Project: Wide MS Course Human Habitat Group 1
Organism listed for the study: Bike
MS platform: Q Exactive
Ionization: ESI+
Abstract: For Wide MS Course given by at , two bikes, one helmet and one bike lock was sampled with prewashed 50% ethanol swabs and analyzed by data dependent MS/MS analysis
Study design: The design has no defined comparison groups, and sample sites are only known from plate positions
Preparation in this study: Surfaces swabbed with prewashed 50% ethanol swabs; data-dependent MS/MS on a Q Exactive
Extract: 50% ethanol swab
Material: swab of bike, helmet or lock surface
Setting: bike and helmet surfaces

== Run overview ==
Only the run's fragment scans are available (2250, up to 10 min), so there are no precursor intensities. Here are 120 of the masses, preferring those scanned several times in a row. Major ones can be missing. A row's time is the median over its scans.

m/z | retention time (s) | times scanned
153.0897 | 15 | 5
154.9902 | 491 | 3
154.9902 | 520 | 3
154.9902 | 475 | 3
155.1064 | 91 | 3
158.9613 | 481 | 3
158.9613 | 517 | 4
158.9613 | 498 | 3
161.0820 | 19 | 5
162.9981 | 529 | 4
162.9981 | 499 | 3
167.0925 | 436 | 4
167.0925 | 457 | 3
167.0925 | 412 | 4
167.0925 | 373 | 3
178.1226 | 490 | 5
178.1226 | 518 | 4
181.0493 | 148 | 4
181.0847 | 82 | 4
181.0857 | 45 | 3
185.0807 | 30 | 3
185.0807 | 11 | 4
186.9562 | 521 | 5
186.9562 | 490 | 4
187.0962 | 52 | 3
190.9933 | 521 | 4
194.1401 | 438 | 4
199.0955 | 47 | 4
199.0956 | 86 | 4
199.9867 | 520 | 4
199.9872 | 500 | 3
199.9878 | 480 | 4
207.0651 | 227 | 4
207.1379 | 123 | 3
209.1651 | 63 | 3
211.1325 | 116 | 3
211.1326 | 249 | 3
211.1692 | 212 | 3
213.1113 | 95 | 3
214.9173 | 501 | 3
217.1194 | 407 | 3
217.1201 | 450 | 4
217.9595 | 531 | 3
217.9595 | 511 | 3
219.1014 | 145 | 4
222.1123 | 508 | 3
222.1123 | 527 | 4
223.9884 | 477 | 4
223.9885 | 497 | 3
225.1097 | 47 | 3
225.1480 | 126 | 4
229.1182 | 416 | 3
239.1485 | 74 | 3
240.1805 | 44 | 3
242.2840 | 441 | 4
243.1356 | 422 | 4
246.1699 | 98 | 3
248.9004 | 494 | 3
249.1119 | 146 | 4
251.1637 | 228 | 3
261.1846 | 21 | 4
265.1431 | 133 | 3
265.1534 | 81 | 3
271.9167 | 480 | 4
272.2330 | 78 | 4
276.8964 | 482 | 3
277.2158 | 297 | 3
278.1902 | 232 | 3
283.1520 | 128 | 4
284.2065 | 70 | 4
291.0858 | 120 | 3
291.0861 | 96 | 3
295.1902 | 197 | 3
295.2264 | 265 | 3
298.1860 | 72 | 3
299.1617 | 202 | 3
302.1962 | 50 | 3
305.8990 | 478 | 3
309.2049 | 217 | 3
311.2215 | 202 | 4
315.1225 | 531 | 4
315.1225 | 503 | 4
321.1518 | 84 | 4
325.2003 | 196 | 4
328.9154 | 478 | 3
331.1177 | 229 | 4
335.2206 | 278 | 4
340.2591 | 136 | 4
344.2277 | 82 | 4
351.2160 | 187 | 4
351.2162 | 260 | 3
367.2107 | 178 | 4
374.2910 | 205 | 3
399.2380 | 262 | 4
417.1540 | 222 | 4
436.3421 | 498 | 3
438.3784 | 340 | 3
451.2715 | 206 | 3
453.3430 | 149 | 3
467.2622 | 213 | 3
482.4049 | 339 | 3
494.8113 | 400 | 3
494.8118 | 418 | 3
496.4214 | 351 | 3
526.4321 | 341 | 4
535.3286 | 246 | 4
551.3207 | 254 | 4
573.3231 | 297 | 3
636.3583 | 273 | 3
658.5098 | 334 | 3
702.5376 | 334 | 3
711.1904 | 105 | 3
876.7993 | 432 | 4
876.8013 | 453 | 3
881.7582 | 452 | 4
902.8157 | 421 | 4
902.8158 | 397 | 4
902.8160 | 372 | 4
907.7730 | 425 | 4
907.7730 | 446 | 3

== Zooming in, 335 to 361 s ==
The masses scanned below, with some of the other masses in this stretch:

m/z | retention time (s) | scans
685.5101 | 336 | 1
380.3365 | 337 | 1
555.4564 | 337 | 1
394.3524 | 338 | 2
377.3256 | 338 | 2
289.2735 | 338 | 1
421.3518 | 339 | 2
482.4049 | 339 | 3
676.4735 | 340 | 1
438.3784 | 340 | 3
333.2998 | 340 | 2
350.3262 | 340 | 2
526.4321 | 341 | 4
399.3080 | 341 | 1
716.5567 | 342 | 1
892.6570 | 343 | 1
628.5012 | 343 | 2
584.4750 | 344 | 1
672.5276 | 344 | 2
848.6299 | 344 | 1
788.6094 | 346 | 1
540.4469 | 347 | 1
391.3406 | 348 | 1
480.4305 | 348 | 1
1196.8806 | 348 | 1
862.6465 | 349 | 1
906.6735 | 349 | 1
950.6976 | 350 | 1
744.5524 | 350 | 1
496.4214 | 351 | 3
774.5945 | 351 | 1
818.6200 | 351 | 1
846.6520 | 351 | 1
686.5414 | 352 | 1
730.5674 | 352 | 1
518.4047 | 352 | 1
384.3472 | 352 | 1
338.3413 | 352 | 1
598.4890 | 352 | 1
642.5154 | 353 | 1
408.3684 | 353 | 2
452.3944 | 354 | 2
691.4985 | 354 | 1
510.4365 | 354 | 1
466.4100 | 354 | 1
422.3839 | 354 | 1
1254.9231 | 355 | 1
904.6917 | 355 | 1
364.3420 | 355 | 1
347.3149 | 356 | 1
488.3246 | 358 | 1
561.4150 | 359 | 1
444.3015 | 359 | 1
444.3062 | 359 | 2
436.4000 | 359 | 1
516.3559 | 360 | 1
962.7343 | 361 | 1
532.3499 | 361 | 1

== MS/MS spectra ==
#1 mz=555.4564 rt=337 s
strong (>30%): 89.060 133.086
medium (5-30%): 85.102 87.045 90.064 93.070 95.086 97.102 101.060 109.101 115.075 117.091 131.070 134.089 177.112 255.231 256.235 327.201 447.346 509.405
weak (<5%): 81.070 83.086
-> Small ions: 133.086 C6H13O3+, 117.091 C6H13O2+, 115.075 C6H11O2+, 109.101 C8H13+, 101.060 C5H9O2+, 97.102 C7H13+, 95.086 C7H11+, 93.070 C7H9+, 89.060 C4H9O2+, 87.045 C4H7O2+, 85.102 C6H13+. Commonly read as 133.086 (polyethylene glycol unit), 89.060 (polyethylene glycol unit), though other structures fit. Formula: undetermined. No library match.

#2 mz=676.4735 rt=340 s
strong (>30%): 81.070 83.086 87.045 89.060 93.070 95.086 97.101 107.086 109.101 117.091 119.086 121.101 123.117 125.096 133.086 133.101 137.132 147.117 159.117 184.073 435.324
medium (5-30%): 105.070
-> Small ions: 159.117 C12H15+, 147.117 C11H15+, 137.132 C10H17+, 133.101 C10H13+, 133.086 C6H13O3+, 125.096 C8H13O+, 123.117 C9H15+, 121.101 C9H13+, 119.086 C9H11+, 117.091 C6H13O2+, 109.101 C8H13+, 107.086 C8H11+, 105.070 C8H9+, 97.101 C7H13+, 95.086 C7H11+, 93.070 C7H9+, 89.060 C4H9O2+, 87.045 C4H7O2+, 83.086 C6H11+, 81.070 C6H9+. Commonly read as 133.086 (polyethylene glycol unit), 89.060 (polyethylene glycol unit), though other structures fit. Formula: undetermined. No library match.

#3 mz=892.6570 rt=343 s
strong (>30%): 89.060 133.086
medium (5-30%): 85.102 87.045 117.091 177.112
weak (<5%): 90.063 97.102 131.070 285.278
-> [M+NH4]+ of C44H90O16; a weak lead is CCCCCCCCCCCCCCOCCOCCOCCOCCOCCOCCOCCOCCOCCOCCOCCOCCOCCOCCOCCO or something close to it.
Peak formulas, by exact mass: 85.102: C6H13+; 87.045: C4H7O2+; 89.060: C4H9O2+; 97.102: C7H13+; 117.091: C6H13O2+; 131.070: C6H11O3+; 133.086: C6H13O3+; 177.112: C8H17O4+; 285.278: C18H37O2+
Candidates for C44H90O16 [M+NH4]+, with the chance of each: CCCCCCCCCCCCCCOCCOCCOCCOCCOCCOCCOCCOCCOCCOCCOCCOCCOCCOCCOCCO (0.33); not listed (0.67)

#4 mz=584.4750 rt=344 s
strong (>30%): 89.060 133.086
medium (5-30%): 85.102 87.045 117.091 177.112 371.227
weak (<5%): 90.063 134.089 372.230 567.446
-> [M+NH4]+ of C30H62O9; a weak lead is CCCCCCCCCCCCCCOCCOCCOCCOCCOCCOCCOCCOCCO or something close to it. Class: Organooxygen compounds.
Peak formulas, by exact mass: 85.102: C6H13+; 87.045: C4H7O2+; 89.060: C4H9O2+; 117.091: C6H13O2+; 133.086: C6H13O3+; 177.112: C8H17O4+; 371.227: C16H35O9+; 567.446: C30H63O9+

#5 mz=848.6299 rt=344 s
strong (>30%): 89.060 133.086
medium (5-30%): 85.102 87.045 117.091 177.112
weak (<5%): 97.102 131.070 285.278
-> Likely formula C42H86O15 ([M+NH4]+, ion C42H90NO15+). Class: Organooxygen compounds.
Peak formulas, by exact mass: 85.102: C6H13+; 87.045: C4H7O2+; 89.060: C4H9O2+; 97.102: C7H13+; 117.091: C6H13O2+; 131.070: C6H11O3+; 133.086: C6H13O3+; 177.112: C8H17O4+; 285.278: C18H37O2+
Candidates for C42H86O15 [M+NH4]+, with the chance of each: CCCCCCCCCCCCCCOCCOCCOCCOCCOCCOCCOCCOCCOCCOCCOCCOCCOCCOCCO (0.47); not listed (0.53)

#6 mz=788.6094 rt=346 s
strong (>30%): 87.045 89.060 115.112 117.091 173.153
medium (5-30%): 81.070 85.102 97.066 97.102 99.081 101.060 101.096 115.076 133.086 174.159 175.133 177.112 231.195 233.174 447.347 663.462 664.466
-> [M+NH4]+ of C40H82O13; a weak lead is CCCCCCCCCCCCCCCCOCCOCCOCCOCCOCCOCCOCCOCCOCCOCCOCCOCCO or something close to it. A better scan would help confirm this.
Peak formulas, by exact mass: 81.070: C6H9+; 85.102: C6H13+; 87.045: C4H7O2+; 89.060: C4H9O2+; 97.102: C7H13+; 99.081: C6H11O+; 101.060: C5H9O2+; 101.096: C6H13O+; 115.076: C6H11O2+; 115.112: C7H15O+; 117.091: C6H13O2+; 133.086: C6H13O3+; 173.153: C10H21O2+; 175.133: C9H19O3+; 177.112: C8H17O4+; 231.195: C13H27O3+; 233.174: C12H25O4+
Candidates for C40H82O13 [M+NH4]+, with the chance of each: CCCCCCCCCCCCCCCCOCCOCCOCCOCCOCCOCCOCCOCCOCCOCCOCCOCCO (0.31); CCCCCCCCC(CCCCCC)COCCOCCOCCOCCOCCOCCOCCOCCOCCOCCOCCOCCO (0.04); CCCCCCCCCCCCC(CC)COCCOCCOCCOCCOCCOCCOCCOCCOCCOCCOCCOCCO (0.03); not listed (0.62)

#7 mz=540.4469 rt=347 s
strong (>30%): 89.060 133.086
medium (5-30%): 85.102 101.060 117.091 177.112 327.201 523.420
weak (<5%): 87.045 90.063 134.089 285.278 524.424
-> [M+NH4]+ of C28H58O8; a weak lead is CCCCCCCCCCCCCCOCCOCCOCCOCCOCCOCCOCCO or something close to it. Class: Organooxygen compounds.
Peak formulas, by exact mass: 85.102: C6H13+; 87.045: C4H7O2+; 101.060: C5H9O2+; 117.091: C6H13O2+; 285.278: C18H37O2+; 327.201: C14H31O8+; 523.420: C28H59O8+

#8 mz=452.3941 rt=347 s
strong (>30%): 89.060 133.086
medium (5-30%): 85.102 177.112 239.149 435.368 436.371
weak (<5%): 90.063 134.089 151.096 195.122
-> [M+NH4]+ of C24H50O6; a weak lead is CCCCCCCCCCCCCCOCCOCCOCCOCCOCCO or something close to it. Class: Organooxygen compounds.
Peak formulas, by exact mass: 85.102: C6H13+; 151.096: C6H15O4+; 195.122: C8H19O5+; 239.149: C10H23O6+; 435.368: C24H51O6+

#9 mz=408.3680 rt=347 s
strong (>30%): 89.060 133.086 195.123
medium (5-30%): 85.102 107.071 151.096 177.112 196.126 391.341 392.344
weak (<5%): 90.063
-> [M+NH4]+ of C22H46O5; a weak lead is 2-[2-[2-(2-tetradecoxyethoxy)ethoxy]ethoxy]ethanol, CCCCCCCCCCCCCCOCCOCCOCCOCCO or something close to it. Class: Organooxygen compounds.
Peak formulas, by exact mass: 85.102: C6H13+; 107.071: C4H11O3+; 151.096: C6H15O4+; 195.123: C8H19O5+; 391.341: C22H47O5+

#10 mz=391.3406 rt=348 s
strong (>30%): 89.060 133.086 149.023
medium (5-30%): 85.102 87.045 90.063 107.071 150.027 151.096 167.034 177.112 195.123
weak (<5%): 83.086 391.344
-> Elutes with scan 9, and together they fit one molecule, C22H46O5, as [M+NH4]+ there and [M+H]+ here. [M+H]+ of C22H46O5; probably 2-[2-[2-(2-tetradecoxyethoxy)ethoxy]ethoxy]ethanol, CCCCCCCCCCCCCCOCCOCCOCCOCCO or a near isomer. Class: Organooxygen compounds.
Peak formulas, by exact mass: 83.086: C6H11+; 85.102: C6H13+; 87.045: C4H7O2+; 107.071: C4H11O3+; 151.096: C6H15O4+; 195.123: C8H19O5+; 391.344: C22H47O5+ (precursor)

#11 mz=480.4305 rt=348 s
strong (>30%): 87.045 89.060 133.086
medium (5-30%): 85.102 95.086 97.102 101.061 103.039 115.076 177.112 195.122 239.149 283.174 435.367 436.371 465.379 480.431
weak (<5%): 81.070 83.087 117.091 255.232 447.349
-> Small ions: 133.086 C6H13O3+, 115.076 C6H11O2+, 103.039 C4H7O3+, 97.102 C7H13+, 95.086 C7H11+, 89.060 C4H9O2+, 87.045 C4H7O2+, 85.102 C6H13+. Commonly read as 133.086 (polyethylene glycol unit), 89.060 (polyethylene glycol unit), though other structures fit. Formula: undetermined. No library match.

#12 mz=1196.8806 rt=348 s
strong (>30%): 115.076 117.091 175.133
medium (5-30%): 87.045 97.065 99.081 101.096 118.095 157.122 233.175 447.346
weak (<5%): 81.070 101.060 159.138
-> [M+NH4]+ of C60H122O21; best candidate, uncertain: CC(O)COC(C)COC(C)COC(C)COC(C)COC(C)COC(C)COC(C)COC(C)COC(C)COC(C)COC(C)COC(C)COC(C)COC(C)COC(C)COC(C)COC(C)COC(C)COC(C)CO.
Peak formulas, by exact mass: 81.070: C6H9+; 87.045: C4H7O2+; 97.065: C6H9O+; 99.081: C6H11O+; 101.060: C5H9O2+; 101.096: C6H13O+; 115.076: C6H11O2+; 117.091: C6H13O2+; 157.122: C9H17O2+; 159.138: C9H19O2+; 175.133: C9H19O3+; 233.175: C12H25O4+; 447.346: C28H47O4+
Candidates for C60H122O21 [M+NH4]+, with the chance of each: CC(O)COC(C)COC(C)COC(C)COC(C)COC(C)COC(C)COC(C)COC(C)COC(C)COC(C)COC(C)COC(C)COC(C)COC(C)COC(C)COC(C)COC(C)COC(C)COC(C)CO (0.66); not listed (0.34)

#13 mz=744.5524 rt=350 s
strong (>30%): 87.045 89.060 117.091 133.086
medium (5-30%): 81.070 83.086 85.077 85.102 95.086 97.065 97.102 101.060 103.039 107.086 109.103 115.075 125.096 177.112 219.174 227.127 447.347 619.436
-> Small ions: 133.086 C6H13O3+, 125.096 C8H13O+, 117.091 C6H13O2+, 115.075 C6H11O2+, 107.086 C8H11+, 103.039 C4H7O3+, 101.060 C5H9O2+, 97.102 C7H13+, 97.065 C6H9O+, 95.086 C7H11+, 89.060 C4H9O2+, 87.045 C4H7O2+, 85.102 C6H13+, 85.077 C4H9N2+, 83.086 C6H11+, 81.070 C6H9+. Commonly read as 133.086 (polyethylene glycol unit), 89.060 (polyethylene glycol unit), though other structures fit. Formula: undetermined. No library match.

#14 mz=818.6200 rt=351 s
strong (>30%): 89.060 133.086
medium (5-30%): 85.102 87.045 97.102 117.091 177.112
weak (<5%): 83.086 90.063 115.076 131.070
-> Likely formula C41H84O14 ([M+NH4]+, ion C41H88NO14+).
Peak formulas, by exact mass: 83.086: C6H11+; 85.102: C6H13+; 87.045: C4H7O2+; 89.060: C4H9O2+; 97.102: C7H13+; 115.076: C6H11O2+; 117.091: C6H13O2+; 131.070: C6H11O3+; 133.086: C6H13O3+; 177.112: C8H17O4+
Candidates for C41H84O14 [M+NH4]+, with the chance of each: CCCCCCCCCCCCCCCOCCOCCOCCOCCOCCOCCOCCOCCOCCOCCOCCOCCOCCO (0.50); not listed (0.50)

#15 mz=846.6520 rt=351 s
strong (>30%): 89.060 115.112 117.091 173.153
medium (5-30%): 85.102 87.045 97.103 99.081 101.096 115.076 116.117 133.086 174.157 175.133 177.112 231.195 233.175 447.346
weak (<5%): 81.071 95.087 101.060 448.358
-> Likely formula C43H88O14 ([M+NH4]+, ion C43H92NO14+).
Peak formulas, by exact mass: 85.102: C6H13+; 87.045: C4H7O2+; 89.060: C4H9O2+; 99.081: C6H11O+; 101.060: C5H9O2+; 101.096: C6H13O+; 115.076: C6H11O2+; 115.112: C7H15O+; 117.091: C6H13O2+; 133.086: C6H13O3+; 173.153: C10H21O2+; 175.133: C9H19O3+; 177.112: C8H17O4+; 231.195: C13H27O3+; 233.175: C12H25O4+; 447.346: C28H47O4+; 448.358: C31H46NO+
Candidates for C43H88O14 [M+NH4]+, with the chance of each: CCCCOC(C)COC(C)COC(C)COC(C)COC(C)COC(C)COC(C)COC(C)COC(C)COC(C)COC(C)COC(C)COC(C)CO (0.05); CCCCOCC(C)OCC(C)OCC(C)OCC(C)OCC(C)OCC(C)OCC(C)OCC(C)OCC(C)OCC(C)OCC(C)OCC(C)OCC(C)O (in silico) (0.04); CCCCOCCCOCCCOCCCOCCCOCCCOCCCOCCCOCCCOCCCOCCCOCCCOCCCOCCCO (0.03); not listed (0.88)

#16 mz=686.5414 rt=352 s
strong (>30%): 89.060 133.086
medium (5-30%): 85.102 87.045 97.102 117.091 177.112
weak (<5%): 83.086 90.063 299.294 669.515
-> [M+NH4]+ of C35H72O11; a weak lead is CCCCCCCCCCCCCCCOCCOCCOCCOCCOCCOCCOCCOCCOCCOCCO or something close to it. Class: Organooxygen compounds.
Peak formulas, by exact mass: 83.086: C6H11+; 85.102: C6H13+; 87.045: C4H7O2+; 89.060: C4H9O2+; 97.102: C7H13+; 117.091: C6H13O2+; 133.086: C6H13O3+; 177.112: C8H17O4+; 299.294: C19H39O2+; 669.515: C35H73O11+

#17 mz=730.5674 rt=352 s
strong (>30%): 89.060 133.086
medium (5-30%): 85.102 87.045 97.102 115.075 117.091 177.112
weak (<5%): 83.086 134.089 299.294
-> [M+NH4]+ of C37H76O12; a weak lead is CCCCCCCCCCCCCCCOCCOCCOCCOCCOCCOCCOCCOCCOCCOCCOCCO or something close to it. Class: Organooxygen compounds.
Peak formulas, by exact mass: 83.086: C6H11+; 85.102: C6H13+; 87.045: C4H7O2+; 89.060: C4H9O2+; 97.102: C7H13+; 115.075: C6H11O2+; 117.091: C6H13O2+; 133.086: C6H13O3+; 177.112: C8H17O4+; 299.294: C19H39O2+
Candidates for C37H76O12 [M+NH4]+, with the chance of each: CCCCCCCCCCCCCCCOCCOCCOCCOCCOCCOCCOCCOCCOCCOCCOCCO (0.41); not listed (0.59)

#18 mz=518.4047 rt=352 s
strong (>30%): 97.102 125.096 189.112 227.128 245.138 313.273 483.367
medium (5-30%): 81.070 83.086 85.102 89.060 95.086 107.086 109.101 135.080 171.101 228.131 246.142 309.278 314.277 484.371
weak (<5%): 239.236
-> Ion formula probably C28H56NO7+.
Peak formulas, by exact mass: 81.070: C6H9+; 83.086: C6H11+; 85.102: C6H13+; 95.086: C7H11+; 97.102: C7H13+; 107.086: C8H11+; 109.101: C8H13+; 125.096: C8H13O+; 171.101: C9H15O3+; 189.112: C9H17O4+; 227.128: C12H19O4+; 239.236: C16H31O+; 245.138: C12H21O5+; 309.278: C20H37O2+; 313.273: C19H37O3+; 483.367: C28H51O6+

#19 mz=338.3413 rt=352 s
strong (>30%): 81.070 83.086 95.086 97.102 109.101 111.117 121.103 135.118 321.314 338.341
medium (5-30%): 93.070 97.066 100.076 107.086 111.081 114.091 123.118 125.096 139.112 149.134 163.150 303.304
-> Likely formula C22H43NO ([M+H]+, ion C22H44NO+). Class: Fatty Acyls.
Peak formulas, by exact mass: 81.070: C6H9+; 83.086: C6H11+; 93.070: C7H9+; 95.086: C7H11+; 97.102: C7H13+; 100.076: C5H10NO+; 107.086: C8H11+; 109.101: C8H13+; 111.081: C7H11O+; 111.117: C8H15+; 114.091: C6H12NO+; 125.096: C8H13O+; 139.112: C9H15O+; 303.304: C22H39+; 321.314: C22H41O+; 338.341: C22H44NO+ (precursor)

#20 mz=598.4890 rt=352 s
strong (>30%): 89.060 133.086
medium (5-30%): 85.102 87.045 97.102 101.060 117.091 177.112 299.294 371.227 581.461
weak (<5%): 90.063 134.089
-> [M+NH4]+ of C31H64O9; a weak lead is CCCCCCCCCCCCCCCOCCOCCOCCOCCOCCOCCOCCOCCO or something close to it. Class: Organooxygen compounds.
Peak formulas, by exact mass: 85.102: C6H13+; 87.045: C4H7O2+; 97.102: C7H13+; 101.060: C5H9O2+; 117.091: C6H13O2+; 299.294: C19H39O2+; 371.227: C16H35O9+; 581.461: C31H65O9+

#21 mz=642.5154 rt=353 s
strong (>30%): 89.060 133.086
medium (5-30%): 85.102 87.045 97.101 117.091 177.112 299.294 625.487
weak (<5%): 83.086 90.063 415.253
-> [M+NH4]+ of C33H68O10; a weak lead is CCCCCCCCCCCCCCCOCCOCCOCCOCCOCCOCCOCCOCCOCCO or something close to it.
Peak formulas, by exact mass: 83.086: C6H11+; 85.102: C6H13+; 87.045: C4H7O2+; 89.060: C4H9O2+; 97.101: C7H13+; 117.091: C6H13O2+; 133.086: C6H13O3+; 177.112: C8H17O4+; 299.294: C19H39O2+; 415.253: C18H39O10+; 625.487: C33H69O10+

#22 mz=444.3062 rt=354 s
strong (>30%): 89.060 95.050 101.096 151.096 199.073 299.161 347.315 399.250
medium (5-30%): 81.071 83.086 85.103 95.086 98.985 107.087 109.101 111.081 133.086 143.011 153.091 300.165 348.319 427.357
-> Likely formula C20H43O7P ([M+NH4]+, ion C20H47NO7P+). A better scan would help confirm this.
Peak formulas, by exact mass: 81.071: C6H9+; 83.086: C6H11+; 89.060: C4H9O2+; 95.050: C6H7O+; 95.086: C7H11+; 98.985: H4O4P+; 101.096: C6H13O+; 109.101: C8H13+; 111.081: C7H11O+; 133.086: C6H13O3+; 143.011: C2H8O5P+; 151.096: C6H15O4+; 153.091: C9H13O2+; 199.073: C6H16O5P+; 299.161: C12H28O6P+; 347.315: C20H43O4+; 399.250: C18H40O7P+

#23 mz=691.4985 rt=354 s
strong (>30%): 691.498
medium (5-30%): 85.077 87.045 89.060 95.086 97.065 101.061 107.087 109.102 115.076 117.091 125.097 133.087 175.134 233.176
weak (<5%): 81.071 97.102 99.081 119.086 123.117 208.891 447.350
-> Elutes with scan 16, and the two masses fit one molecule, C35H72O11, as [M+NH4]+ there and [M+Na]+ here. From this scan alone: Small ions: 125.097 C8H13O+, 123.117 C9H15+, 119.086 C9H11+, 117.091 C6H13O2+, 115.076 C6H11O2+, 101.061 C5H9O2+, 99.081 C6H11O+, 97.102 C7H13+, 97.065 C6H9O+, 95.086 C7H11+, 89.060 C4H9O2+, 87.045 C4H7O2+, 85.077 C4H9N2+, 81.071 C6H9+. Commonly read as 89.060 (polyethylene glycol unit), though other structures fit. Formula: undetermined. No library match.

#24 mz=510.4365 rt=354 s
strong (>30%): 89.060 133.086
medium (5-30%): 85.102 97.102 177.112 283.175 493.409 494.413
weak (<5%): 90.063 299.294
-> [M+NH4]+ of C27H56O7; a weak lead is CCCCCCCCCCCCCCCOCCOCCOCCOCCOCCOCCO or something close to it. Class: Organooxygen compounds.
Peak formulas, by exact mass: 85.102: C6H13+; 97.102: C7H13+; 283.175: C12H27O7+; 493.409: C27H57O7+

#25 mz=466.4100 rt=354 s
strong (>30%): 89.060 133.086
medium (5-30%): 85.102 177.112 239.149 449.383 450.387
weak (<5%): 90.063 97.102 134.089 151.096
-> [M+NH4]+ of C25H52O6; a weak lead is CCCCCCCCCCCCCCCOCCOCCOCCOCCOCCO or something close to it. Class: Organooxygen compounds.
Peak formulas, by exact mass: 85.102: C6H13+; 97.102: C7H13+; 151.096: C6H15O4+; 239.149: C10H23O6+; 449.383: C25H53O6+

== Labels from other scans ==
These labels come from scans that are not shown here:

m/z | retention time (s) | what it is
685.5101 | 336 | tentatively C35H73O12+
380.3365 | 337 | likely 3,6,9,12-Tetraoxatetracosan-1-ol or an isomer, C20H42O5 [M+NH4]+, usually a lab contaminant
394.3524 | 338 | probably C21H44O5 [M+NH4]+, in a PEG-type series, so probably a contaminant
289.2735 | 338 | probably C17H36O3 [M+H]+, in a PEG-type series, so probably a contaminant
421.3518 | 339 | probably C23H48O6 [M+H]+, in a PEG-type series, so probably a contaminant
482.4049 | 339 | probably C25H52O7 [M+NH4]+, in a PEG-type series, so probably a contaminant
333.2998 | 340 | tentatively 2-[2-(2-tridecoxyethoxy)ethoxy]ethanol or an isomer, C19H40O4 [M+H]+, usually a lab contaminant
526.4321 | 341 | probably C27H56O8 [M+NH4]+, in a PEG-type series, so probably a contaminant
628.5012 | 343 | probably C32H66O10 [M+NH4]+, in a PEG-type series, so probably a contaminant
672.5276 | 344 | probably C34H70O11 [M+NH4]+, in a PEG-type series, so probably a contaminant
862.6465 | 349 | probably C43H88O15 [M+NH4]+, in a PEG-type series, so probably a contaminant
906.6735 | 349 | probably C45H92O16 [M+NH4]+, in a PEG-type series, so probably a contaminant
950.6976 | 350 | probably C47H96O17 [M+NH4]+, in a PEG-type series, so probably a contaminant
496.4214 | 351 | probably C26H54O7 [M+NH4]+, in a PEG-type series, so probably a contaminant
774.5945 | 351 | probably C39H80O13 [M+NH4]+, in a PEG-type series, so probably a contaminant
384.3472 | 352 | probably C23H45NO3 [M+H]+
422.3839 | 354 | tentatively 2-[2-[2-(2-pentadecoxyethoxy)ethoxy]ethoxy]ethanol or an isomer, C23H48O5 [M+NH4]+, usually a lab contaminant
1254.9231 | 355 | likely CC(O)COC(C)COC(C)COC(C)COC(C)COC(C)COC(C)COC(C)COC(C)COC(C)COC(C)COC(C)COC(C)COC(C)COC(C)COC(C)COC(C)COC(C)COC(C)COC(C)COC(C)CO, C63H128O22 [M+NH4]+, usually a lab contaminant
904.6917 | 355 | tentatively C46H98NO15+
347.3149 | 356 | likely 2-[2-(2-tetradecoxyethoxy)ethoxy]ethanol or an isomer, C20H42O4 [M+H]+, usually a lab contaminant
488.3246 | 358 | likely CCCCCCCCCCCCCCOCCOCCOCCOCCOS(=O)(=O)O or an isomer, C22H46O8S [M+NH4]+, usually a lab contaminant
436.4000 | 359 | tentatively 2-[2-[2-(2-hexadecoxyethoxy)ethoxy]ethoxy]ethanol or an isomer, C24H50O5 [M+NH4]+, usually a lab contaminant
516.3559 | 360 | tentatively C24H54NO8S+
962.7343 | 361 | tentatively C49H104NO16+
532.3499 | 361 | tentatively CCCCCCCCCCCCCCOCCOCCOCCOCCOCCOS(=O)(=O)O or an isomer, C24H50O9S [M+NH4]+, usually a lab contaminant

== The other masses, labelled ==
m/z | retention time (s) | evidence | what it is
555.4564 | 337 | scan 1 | unlabelled
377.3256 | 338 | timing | probably [M+H]+ of the molecule that gives 394.3524 (C21H44O5), in a PEG-type series, so probably a contaminant
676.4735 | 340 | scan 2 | unlabelled
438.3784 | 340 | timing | probably [M+NH4]+ of the molecule that gives 421.3518 (C23H48O6), in a PEG-type series, so probably a contaminant
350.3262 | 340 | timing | probably [M+NH4]+ of the molecule that gives 333.2998 (tentatively 2-[2-(2-tridecoxyethoxy)ethoxy]ethanol or an isomer), usually a lab contaminant
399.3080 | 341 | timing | probably [M+Na]+ of the molecule that gives 394.3524 (C21H44O5), in a PEG-type series, so probably a contaminant
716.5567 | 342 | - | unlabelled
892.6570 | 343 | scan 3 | tentatively CCCCCCCCCCCCCCOCCOCCOCCOCCOCCOCCOCCOCCOCCOCCOCCOCCOCCOCCOCCO or an isomer, C44H90O16 [M+NH4]+, usually a lab contaminant
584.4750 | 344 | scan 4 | tentatively CCCCCCCCCCCCCCOCCOCCOCCOCCOCCOCCOCCOCCO or an isomer, C30H62O9 [M+NH4]+, usually a lab contaminant
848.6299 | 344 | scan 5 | probably C42H86O15 [M+NH4]+
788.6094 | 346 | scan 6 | tentatively CCCCCCCCCCCCCCCCOCCOCCOCCOCCOCCOCCOCCOCCOCCOCCOCCOCCO or an isomer, C40H82O13 [M+NH4]+, usually a lab contaminant
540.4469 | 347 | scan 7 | tentatively CCCCCCCCCCCCCCOCCOCCOCCOCCOCCOCCOCCO or an isomer, C28H58O8 [M+NH4]+, usually a lab contaminant
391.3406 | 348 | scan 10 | likely 2-[2-[2-(2-tetradecoxyethoxy)ethoxy]ethoxy]ethanol or an isomer, C22H46O5 [M+H]+, usually a lab contaminant
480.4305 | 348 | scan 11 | unlabelled
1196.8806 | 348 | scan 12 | tentatively CC(O)COC(C)COC(C)COC(C)COC(C)COC(C)COC(C)COC(C)COC(C)COC(C)COC(C)COC(C)COC(C)COC(C)COC(C)COC(C)COC(C)COC(C)COC(C)COC(C)CO, C60H122O21 [M+NH4]+, usually a lab contaminant
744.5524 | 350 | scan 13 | unlabelled
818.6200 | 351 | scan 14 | probably C41H84O14 [M+NH4]+, in a PEG-type series, so probably a contaminant
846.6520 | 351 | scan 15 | probably C43H88O14 [M+NH4]+
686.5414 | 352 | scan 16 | tentatively CCCCCCCCCCCCCCCOCCOCCOCCOCCOCCOCCOCCOCCOCCOCCO or an isomer, C35H72O11 [M+NH4]+, usually a lab contaminant
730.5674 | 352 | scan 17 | tentatively CCCCCCCCCCCCCCCOCCOCCOCCOCCOCCOCCOCCOCCOCCOCCOCCO or an isomer, C37H76O12 [M+NH4]+, usually a lab contaminant
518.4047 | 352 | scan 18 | tentatively C28H56NO7+
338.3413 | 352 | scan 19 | probably C22H43NO [M+H]+
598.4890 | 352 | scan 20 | tentatively CCCCCCCCCCCCCCCOCCOCCOCCOCCOCCOCCOCCOCCO or an isomer, C31H64O9 [M+NH4]+, usually a lab contaminant
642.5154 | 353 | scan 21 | tentatively CCCCCCCCCCCCCCCOCCOCCOCCOCCOCCOCCOCCOCCOCCO or an isomer, C33H68O10 [M+NH4]+, usually a lab contaminant
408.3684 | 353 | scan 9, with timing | probably [M+NH4]+ of the molecule that gives 391.3406 (C22H46O5), usually a lab contaminant
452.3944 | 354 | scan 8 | tentatively CCCCCCCCCCCCCCOCCOCCOCCOCCOCCO or an isomer, C24H50O6 [M+NH4]+, usually a lab contaminant
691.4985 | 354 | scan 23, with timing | probably [M+Na]+ of the molecule that gives 686.5414 (C35H72O11), usually a lab contaminant
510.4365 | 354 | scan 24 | tentatively CCCCCCCCCCCCCCCOCCOCCOCCOCCOCCOCCO or an isomer, C27H56O7 [M+NH4]+, usually a lab contaminant
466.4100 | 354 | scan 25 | tentatively CCCCCCCCCCCCCCCOCCOCCOCCOCCOCCO or an isomer, C25H52O6 [M+NH4]+, usually a lab contaminant
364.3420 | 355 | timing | probably [M+NH4]+ of the molecule that gives 347.3149 (likely 2-[2-(2-tetradecoxyethoxy)ethoxy]ethanol or an isomer), usually a lab contaminant
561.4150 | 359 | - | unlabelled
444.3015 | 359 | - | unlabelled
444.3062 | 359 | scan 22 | probably C20H43O7P [M+NH4]+

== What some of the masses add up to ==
- At 338 s, 3 masses probably come from one molecule, C21H44O5, in a PEG-type series, so probably a contaminant: 394.3524 [M+NH4]+, 377.3256 [M+H]+ and 399.3080 [M+Na]+.
- At 339 s, 2 masses probably come from one molecule, C23H48O6, in a PEG-type series, so probably a contaminant: 421.3518 [M+H]+ and 438.3784 [M+NH4]+.
- At 340 s, 2 masses probably come from one molecule, tentatively 2-[2-(2-tridecoxyethoxy)ethoxy]ethanol or an isomer (C19H40O4), usually a lab contaminant: 333.2998 [M+H]+ and 350.3262 [M+NH4]+.
- At 348 s, 2 masses probably come from one molecule, likely 2-[2-[2-(2-tetradecoxyethoxy)ethoxy]ethoxy]ethanol or an isomer (C22H46O5), usually a lab contaminant: 391.3406 [M+H]+ and 408.3684 [M+NH4]+.
- At 352 s, 2 masses probably come from one molecule, tentatively CCCCCCCCCCCCCCCOCCOCCOCCOCCOCCOCCOCCOCCOCCOCCO or an isomer (C35H72O11), usually a lab contaminant: 686.5414 [M+NH4]+ and 691.4985 [M+Na]+.
- At 356 s, 2 masses probably come from one molecule, likely 2-[2-(2-tetradecoxyethoxy)ethoxy]ethanol or an isomer (C20H42O4), usually a lab contaminant: 347.3149 [M+H]+ and 364.3420 [M+NH4]+.